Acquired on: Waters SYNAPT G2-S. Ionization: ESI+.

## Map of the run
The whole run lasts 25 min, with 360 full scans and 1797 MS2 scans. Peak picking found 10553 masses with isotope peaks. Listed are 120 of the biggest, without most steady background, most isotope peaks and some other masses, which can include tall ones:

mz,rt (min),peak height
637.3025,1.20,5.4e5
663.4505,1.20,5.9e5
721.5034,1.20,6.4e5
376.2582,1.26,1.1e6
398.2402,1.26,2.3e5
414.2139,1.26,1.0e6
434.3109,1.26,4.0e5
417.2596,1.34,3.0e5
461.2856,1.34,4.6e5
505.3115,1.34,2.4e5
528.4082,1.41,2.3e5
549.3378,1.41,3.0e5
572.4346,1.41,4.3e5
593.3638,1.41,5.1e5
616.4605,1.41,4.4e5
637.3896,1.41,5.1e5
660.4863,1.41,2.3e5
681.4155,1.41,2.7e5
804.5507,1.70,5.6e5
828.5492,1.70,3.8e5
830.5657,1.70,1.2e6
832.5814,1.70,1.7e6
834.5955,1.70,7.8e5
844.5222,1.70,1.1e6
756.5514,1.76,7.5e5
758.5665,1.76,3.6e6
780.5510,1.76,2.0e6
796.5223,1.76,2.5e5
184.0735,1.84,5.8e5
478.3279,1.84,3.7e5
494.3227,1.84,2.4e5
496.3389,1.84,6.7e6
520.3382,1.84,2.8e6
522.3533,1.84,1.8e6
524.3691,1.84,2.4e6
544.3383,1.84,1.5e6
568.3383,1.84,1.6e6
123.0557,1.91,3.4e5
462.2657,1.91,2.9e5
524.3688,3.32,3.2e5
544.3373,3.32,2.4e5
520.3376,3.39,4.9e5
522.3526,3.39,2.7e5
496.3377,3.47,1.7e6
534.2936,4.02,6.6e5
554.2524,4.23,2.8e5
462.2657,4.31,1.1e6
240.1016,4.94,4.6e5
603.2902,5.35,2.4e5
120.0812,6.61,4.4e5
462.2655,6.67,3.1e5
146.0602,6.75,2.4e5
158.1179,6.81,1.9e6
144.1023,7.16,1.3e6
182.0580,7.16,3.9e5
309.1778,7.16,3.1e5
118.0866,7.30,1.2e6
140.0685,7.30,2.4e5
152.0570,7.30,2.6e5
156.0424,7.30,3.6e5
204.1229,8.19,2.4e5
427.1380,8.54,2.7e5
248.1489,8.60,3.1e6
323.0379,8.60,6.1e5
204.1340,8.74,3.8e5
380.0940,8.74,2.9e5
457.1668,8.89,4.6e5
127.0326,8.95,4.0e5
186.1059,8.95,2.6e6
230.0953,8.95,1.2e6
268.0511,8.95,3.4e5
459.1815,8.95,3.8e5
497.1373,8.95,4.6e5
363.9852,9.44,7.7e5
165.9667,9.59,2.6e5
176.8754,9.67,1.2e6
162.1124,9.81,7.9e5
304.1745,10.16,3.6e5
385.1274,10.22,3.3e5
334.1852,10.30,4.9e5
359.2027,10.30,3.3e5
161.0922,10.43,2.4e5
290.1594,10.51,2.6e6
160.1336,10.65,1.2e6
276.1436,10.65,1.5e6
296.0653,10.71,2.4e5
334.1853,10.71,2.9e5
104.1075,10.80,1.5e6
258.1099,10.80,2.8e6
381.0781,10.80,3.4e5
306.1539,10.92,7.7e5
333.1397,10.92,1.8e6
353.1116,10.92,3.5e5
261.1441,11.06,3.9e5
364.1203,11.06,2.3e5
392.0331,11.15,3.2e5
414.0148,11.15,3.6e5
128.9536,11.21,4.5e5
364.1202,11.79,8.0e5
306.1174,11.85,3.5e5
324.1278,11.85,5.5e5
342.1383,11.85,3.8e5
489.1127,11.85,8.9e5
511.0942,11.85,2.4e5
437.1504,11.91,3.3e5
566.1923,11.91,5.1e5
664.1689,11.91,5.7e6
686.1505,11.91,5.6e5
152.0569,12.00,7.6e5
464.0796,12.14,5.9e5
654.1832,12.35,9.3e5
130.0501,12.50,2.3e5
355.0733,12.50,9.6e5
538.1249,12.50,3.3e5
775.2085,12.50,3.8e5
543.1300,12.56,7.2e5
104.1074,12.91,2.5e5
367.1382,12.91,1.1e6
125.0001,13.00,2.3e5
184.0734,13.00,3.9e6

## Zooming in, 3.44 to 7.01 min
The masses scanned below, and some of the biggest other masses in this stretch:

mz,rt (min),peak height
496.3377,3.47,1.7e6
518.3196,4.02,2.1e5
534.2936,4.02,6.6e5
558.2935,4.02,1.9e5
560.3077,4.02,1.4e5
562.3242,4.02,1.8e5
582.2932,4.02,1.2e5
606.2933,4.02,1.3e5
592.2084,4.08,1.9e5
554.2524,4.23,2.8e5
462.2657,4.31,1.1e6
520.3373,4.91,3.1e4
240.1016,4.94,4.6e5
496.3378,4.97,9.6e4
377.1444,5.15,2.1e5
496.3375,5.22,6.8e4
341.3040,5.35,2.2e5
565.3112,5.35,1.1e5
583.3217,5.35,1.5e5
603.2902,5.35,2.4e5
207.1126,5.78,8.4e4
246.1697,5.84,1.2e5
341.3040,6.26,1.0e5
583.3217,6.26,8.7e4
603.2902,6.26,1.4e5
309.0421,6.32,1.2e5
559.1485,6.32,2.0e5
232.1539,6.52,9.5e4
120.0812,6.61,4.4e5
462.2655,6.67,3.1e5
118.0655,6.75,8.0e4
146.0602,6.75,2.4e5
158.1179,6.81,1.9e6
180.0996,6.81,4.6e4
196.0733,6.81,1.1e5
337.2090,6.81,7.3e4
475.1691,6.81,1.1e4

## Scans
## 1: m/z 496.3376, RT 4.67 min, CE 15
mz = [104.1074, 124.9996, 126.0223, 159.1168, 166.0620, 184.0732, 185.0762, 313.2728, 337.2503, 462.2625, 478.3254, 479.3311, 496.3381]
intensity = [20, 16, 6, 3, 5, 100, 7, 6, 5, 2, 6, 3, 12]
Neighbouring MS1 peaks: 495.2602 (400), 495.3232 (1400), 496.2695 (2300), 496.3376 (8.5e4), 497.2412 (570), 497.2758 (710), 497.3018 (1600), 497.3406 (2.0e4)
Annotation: Fragments are those of a lysophosphatidylcholine. Mass fits LPC 16:0, C24H50NO7P, as [M+H]+.
Assigned peaks: 104.1074: C5H14NO+ | 124.9996: C2H6O4P+ | 184.0732: C5H15NO4P+ | 313.2728: C19H37O3+ | 337.2503: C17H38O4P+ | 496.3381: precursor

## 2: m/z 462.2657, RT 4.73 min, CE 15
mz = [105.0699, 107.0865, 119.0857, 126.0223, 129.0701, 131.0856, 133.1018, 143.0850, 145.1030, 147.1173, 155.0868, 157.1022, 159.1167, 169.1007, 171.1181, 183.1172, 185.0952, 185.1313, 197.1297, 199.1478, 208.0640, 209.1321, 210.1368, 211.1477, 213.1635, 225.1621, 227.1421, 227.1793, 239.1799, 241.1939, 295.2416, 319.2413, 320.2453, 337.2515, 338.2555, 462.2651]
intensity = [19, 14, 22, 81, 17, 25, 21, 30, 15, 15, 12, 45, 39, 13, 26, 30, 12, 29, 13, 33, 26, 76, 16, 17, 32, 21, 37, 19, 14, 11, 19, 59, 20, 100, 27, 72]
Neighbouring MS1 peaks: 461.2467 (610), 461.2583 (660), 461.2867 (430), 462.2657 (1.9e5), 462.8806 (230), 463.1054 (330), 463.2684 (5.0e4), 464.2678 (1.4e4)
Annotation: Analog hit: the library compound | CC(CCC(=O)NCCS(=O)(=O)O)C1CCC2C3CCC4CCCCC4(C)C3CC(O)C12C | [M+H-H2O]+ | delta -4.0313 | -H4. Ion formula C26H40NO4S+. The link is tentative.
Assigned peaks: 105.0699: C8H9+ | 107.0865: C8H11+ | 119.0857: C9H11+ | 126.0223: C2H8NO3S+ | 129.0701: C10H9+ | 131.0856: C10H11+ | 133.1018: C10H13+ | 143.0850: C11H11+ | 147.1173: C11H15+ | 155.0868: C12H11+ | 157.1022: C12H13+ | 159.1167: C12H15+ | 169.1007: C13H13+ | 171.1181: C13H15+ | 183.1172: C14H15+ | 199.1478: C15H19+ | 208.0640: C7H14NO4S+ | 209.1321: C16H17+ | 211.1477: C16H19+ | 213.1635: C16H21+ | 227.1793: C17H23+ | 239.1799: C18H23+ | 295.2416: C22H31+ | 319.2413: C24H31+ | 337.2515: C24H33O+ | 462.2651: precursor

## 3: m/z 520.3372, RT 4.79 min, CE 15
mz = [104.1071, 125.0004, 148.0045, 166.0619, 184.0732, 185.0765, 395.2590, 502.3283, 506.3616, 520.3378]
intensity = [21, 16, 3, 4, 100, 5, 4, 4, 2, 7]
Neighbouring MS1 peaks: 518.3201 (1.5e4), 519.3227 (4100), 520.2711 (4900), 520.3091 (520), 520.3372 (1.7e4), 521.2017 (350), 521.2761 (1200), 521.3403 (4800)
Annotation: lysophosphatidylcholine; LPC 18:2; C26H50NO7P; [M+H]+.
Assigned peaks: 104.1071: C5H14NO+ | 125.0004: C2H6O4P+ | 184.0732: C5H15NO4P+ | 502.3283: C26H49NO6P+ | 520.3378: precursor

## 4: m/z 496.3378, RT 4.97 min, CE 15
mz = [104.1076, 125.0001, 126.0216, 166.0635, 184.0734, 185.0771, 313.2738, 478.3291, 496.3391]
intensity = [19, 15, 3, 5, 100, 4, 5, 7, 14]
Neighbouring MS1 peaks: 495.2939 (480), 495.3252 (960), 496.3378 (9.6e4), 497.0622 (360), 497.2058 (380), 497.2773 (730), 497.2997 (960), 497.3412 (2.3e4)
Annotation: Fragments are those of a lysophosphatidylcholine. Mass fits LPC 16:0, C24H50NO7P, as [M+H]+.
Assigned peaks: 104.1076: C5H14NO+ | 125.0001: C2H6O4P+ | 166.0635: C5H13NO3P+ | 184.0734: C5H15NO4P+ | 313.2738: C19H37O3+ | 478.3291: C24H49NO6P+ | 496.3391: precursor

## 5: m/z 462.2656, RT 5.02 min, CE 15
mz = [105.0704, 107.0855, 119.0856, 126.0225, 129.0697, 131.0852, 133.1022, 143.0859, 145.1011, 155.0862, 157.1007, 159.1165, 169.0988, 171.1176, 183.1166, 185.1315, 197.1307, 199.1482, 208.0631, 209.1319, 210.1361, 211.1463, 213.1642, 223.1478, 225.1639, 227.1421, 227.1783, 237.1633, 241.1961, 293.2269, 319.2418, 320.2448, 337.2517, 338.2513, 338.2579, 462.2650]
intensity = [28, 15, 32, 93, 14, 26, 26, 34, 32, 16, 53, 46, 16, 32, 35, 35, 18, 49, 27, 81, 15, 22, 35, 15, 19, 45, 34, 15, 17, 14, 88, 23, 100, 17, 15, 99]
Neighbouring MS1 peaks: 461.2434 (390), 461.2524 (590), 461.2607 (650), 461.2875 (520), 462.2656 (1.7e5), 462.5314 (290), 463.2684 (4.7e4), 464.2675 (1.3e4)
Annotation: Level 3: related to the [M+H-2H2O]+ ion of Taurodeoxycholic acid, CC(CCC(=O)NCCS(=O)(=O)O)C1CCC2C3CCC4CC(O)CCC4(C)C3CC(O)C12C, with -H2 (-2.0157 Da). Ion formula C26H40NO4S+. The link is tentative.
Assigned peaks: 105.0704: C8H9+ | 107.0855: C8H11+ | 119.0856: C9H11+ | 126.0225: C2H8NO3S+ | 131.0852: C10H11+ | 133.1022: C10H13+ | 143.0859: C11H11+ | 145.1011: C11H13+ | 157.1007: C12H13+ | 159.1165: C12H15+ | 171.1176: C13H15+ | 183.1166: C14H15+ | 199.1482: C15H19+ | 208.0631: C7H14NO4S+ | 209.1319: C16H17+ | 213.1642: C16H21+ | 223.1478: C17H19+ | 225.1639: C17H21+ | 241.1961: C18H25+ | 319.2418: C24H31+ | 337.2517: C24H33O+ | 338.2513: C20H36NOS+ | 462.2650: precursor

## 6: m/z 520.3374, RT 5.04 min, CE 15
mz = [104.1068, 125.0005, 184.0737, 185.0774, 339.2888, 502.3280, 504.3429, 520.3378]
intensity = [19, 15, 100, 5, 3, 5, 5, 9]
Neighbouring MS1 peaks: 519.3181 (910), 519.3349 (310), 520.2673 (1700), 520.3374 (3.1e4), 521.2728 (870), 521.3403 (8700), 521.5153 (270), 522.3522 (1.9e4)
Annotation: [M+H]+ of LPC 18:2, C26H50NO7P (rule-based lipid annotation).
Assigned peaks: 104.1068: C5H14NO+ | 125.0005: C2H6O4P+ | 184.0737: C5H15NO4P+ | 502.3280: C26H49NO6P+ | 520.3378: precursor

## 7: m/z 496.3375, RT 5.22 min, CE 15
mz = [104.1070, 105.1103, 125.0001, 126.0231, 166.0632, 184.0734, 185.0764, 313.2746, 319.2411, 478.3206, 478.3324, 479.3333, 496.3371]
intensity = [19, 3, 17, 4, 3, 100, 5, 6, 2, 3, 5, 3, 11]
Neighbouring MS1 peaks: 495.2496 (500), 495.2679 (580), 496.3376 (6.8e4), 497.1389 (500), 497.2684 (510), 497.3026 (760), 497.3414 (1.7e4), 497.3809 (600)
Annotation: Lipid: LPC 16:0 (C24H50NO7P, [M+H]+).
Assigned peaks: 104.1070: C5H14NO+ | 125.0001: C2H6O4P+ | 184.0734: C5H15NO4P+ | 313.2746: C19H37O3+ | 478.3324: C24H49NO6P+ | 496.3371: precursor

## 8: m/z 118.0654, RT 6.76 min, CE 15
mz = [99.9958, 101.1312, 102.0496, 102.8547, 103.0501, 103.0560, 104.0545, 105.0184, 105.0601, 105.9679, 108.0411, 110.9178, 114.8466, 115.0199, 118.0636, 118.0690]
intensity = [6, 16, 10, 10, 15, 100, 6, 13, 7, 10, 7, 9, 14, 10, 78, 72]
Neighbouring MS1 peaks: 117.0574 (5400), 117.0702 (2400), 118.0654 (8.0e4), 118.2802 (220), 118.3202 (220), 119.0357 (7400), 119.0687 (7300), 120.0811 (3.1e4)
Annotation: Ion formula probably C8H8N+. This scan alone may not settle the call.

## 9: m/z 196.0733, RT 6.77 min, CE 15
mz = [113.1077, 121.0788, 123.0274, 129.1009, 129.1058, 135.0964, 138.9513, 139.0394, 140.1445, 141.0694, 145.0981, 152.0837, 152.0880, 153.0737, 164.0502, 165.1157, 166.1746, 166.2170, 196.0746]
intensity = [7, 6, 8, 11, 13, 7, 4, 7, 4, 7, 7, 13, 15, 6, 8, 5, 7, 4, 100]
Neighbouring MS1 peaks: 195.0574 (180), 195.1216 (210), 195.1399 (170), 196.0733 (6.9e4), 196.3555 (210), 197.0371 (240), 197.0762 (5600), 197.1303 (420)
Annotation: Ion formula probably C8H15KNO2+. Another ion of the same compound would help confirm this.

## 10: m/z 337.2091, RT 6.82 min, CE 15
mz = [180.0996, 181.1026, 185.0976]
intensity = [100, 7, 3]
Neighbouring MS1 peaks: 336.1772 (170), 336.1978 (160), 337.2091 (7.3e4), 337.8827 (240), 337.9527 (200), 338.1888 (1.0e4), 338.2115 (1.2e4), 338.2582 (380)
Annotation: Elutes with scan 9, and together they fit one molecule, C8H15NO2, as [M+K]+ there and [2M+Na]+ here. The ion is then C16H30N2NaO4+.
Assigned peaks: 180.0996: C8H15NNaO2+

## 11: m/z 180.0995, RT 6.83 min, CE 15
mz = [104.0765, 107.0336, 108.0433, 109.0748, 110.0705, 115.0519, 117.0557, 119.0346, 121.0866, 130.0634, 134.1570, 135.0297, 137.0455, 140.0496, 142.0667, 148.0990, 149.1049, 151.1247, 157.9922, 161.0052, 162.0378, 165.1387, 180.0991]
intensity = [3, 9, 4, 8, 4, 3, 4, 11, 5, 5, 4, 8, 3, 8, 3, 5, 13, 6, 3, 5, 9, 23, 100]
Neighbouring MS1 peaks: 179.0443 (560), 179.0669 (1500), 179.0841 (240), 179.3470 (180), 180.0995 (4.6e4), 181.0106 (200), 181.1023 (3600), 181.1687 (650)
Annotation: Comes out with scan 9, and together they fit one molecule, C8H15NO2, as [M+K]+ there and [M+Na]+ here. That would make the ion C8H15NNaO2+.

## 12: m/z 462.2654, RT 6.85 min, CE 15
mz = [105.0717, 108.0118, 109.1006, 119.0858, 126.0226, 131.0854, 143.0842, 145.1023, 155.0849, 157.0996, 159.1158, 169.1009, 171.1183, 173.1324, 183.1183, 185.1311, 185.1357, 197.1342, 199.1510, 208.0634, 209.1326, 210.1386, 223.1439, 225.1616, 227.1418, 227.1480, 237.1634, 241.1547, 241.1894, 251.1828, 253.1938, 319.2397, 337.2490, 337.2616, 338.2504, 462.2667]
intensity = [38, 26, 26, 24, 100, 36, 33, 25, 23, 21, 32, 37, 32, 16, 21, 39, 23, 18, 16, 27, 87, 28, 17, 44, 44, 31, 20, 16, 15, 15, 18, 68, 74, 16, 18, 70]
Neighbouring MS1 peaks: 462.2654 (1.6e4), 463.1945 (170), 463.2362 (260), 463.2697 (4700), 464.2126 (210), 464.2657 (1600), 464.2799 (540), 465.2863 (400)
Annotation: Composition C26H40NO4S+; not identified further. Another ion of the same compound would help confirm this.

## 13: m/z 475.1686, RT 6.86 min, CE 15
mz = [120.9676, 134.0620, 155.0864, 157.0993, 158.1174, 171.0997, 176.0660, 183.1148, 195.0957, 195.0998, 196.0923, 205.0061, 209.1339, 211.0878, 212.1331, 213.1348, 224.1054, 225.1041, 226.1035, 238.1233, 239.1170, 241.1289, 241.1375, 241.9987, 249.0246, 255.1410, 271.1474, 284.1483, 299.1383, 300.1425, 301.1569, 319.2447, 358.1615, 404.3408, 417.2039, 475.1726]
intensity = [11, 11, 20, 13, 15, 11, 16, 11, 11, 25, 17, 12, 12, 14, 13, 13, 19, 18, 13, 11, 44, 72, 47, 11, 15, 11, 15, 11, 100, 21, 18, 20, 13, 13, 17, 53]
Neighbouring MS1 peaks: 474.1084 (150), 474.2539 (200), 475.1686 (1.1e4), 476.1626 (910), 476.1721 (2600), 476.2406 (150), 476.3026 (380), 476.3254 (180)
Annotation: Precursor loses C6H8O6 to 299.1383. Small ions: 155.0864 C12H11+.

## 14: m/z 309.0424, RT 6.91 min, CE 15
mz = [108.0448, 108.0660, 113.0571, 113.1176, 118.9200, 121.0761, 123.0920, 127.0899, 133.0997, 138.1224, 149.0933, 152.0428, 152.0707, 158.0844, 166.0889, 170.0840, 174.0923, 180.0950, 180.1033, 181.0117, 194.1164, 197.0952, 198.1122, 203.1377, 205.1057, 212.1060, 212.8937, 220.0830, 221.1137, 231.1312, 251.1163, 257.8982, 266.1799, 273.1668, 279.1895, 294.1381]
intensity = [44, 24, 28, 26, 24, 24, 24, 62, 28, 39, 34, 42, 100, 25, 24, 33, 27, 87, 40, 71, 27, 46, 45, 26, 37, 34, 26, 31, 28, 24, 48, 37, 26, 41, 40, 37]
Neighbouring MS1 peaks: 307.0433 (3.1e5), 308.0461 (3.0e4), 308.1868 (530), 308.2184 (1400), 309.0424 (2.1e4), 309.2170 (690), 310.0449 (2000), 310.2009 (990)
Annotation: Small ions: 108.0660 C3H10NO3+, 108.0448 C6H6NO+.

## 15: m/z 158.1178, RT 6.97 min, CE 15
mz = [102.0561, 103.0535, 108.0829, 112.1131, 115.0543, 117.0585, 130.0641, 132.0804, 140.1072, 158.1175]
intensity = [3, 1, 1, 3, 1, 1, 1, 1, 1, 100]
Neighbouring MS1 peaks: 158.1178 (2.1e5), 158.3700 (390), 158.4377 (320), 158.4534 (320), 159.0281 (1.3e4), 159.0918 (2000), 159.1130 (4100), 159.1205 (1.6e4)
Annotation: This mass peaks at the same time as that of scan 9, and together they fit one molecule, C8H15NO2, as [M+K]+ there and [M+H]+ here. The ion is then C8H16NO2+.
Assigned peaks: 102.0561: C4H8NO2+ | 112.1131: C7H14N+ | 140.1072: C8H14NO+ | 158.1175: precursor

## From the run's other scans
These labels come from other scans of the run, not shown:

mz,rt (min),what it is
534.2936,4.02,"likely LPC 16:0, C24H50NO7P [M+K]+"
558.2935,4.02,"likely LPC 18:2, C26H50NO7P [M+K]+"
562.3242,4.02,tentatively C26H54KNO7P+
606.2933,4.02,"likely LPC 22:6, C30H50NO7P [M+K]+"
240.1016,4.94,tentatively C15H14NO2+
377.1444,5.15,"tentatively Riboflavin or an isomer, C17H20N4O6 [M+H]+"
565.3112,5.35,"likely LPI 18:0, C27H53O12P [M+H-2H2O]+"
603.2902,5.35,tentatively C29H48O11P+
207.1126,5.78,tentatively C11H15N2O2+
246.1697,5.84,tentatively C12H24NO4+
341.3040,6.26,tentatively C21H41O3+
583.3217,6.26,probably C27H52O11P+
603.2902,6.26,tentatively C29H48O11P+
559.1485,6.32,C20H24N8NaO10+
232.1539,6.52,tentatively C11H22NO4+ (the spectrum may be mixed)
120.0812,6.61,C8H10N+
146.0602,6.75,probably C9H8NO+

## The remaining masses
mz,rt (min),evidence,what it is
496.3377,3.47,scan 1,"LPC 16:0, C24H50NO7P [M+H]+"
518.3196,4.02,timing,probably [M+Na]+ of the molecule that gives 534.2936 (likely LPC 16:0)
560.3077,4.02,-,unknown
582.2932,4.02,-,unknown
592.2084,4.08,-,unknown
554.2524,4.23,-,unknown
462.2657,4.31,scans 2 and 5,C26H40NO4S+
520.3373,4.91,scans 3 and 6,"LPC 18:2, C26H50NO7P [M+H]+"
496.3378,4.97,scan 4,"LPC 16:0, C24H50NO7P [M+H]+"
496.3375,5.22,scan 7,"LPC 16:0, C24H50NO7P [M+H]+"
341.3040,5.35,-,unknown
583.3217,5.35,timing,probably [M+H-H2O]+ of the molecule that gives 565.3112 (likely LPI 18:0)
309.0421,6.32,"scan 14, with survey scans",probably an isotope peak of 307.0433
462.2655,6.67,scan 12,probably C26H40NO4S+
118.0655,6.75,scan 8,tentatively C8H8N+
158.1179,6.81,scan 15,"C8H16NO2+, which with 180.0996 and 196.0733 fits [M+H]+ of C8H15NO2"
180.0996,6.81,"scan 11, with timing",probably [M+Na]+ of the molecule that gives 158.1179 (C8H15NO2)
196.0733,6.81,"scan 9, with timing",probably [M+K]+ of the molecule that gives 158.1179 (C8H15NO2)
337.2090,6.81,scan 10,tentatively C16H30N2NaO4+
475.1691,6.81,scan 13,unknown

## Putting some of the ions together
- At 4.02 min, 2 masses probably come from one molecule, likely LPC 16:0 (C24H50NO7P): 534.2936 [M+K]+ and 518.3196 [M+Na]+.
- At 5.35 min, 2 masses probably come from one molecule, likely LPI 18:0 (C27H53O12P): 565.3112 [M+H-2H2O]+ and 583.3217 [M+H-H2O]+.
- At 6.81 min, 3 masses probably come from one molecule, C8H15NO2: 158.1179 [M+H]+, 180.0996 [M+Na]+ and 196.0733 [M+K]+.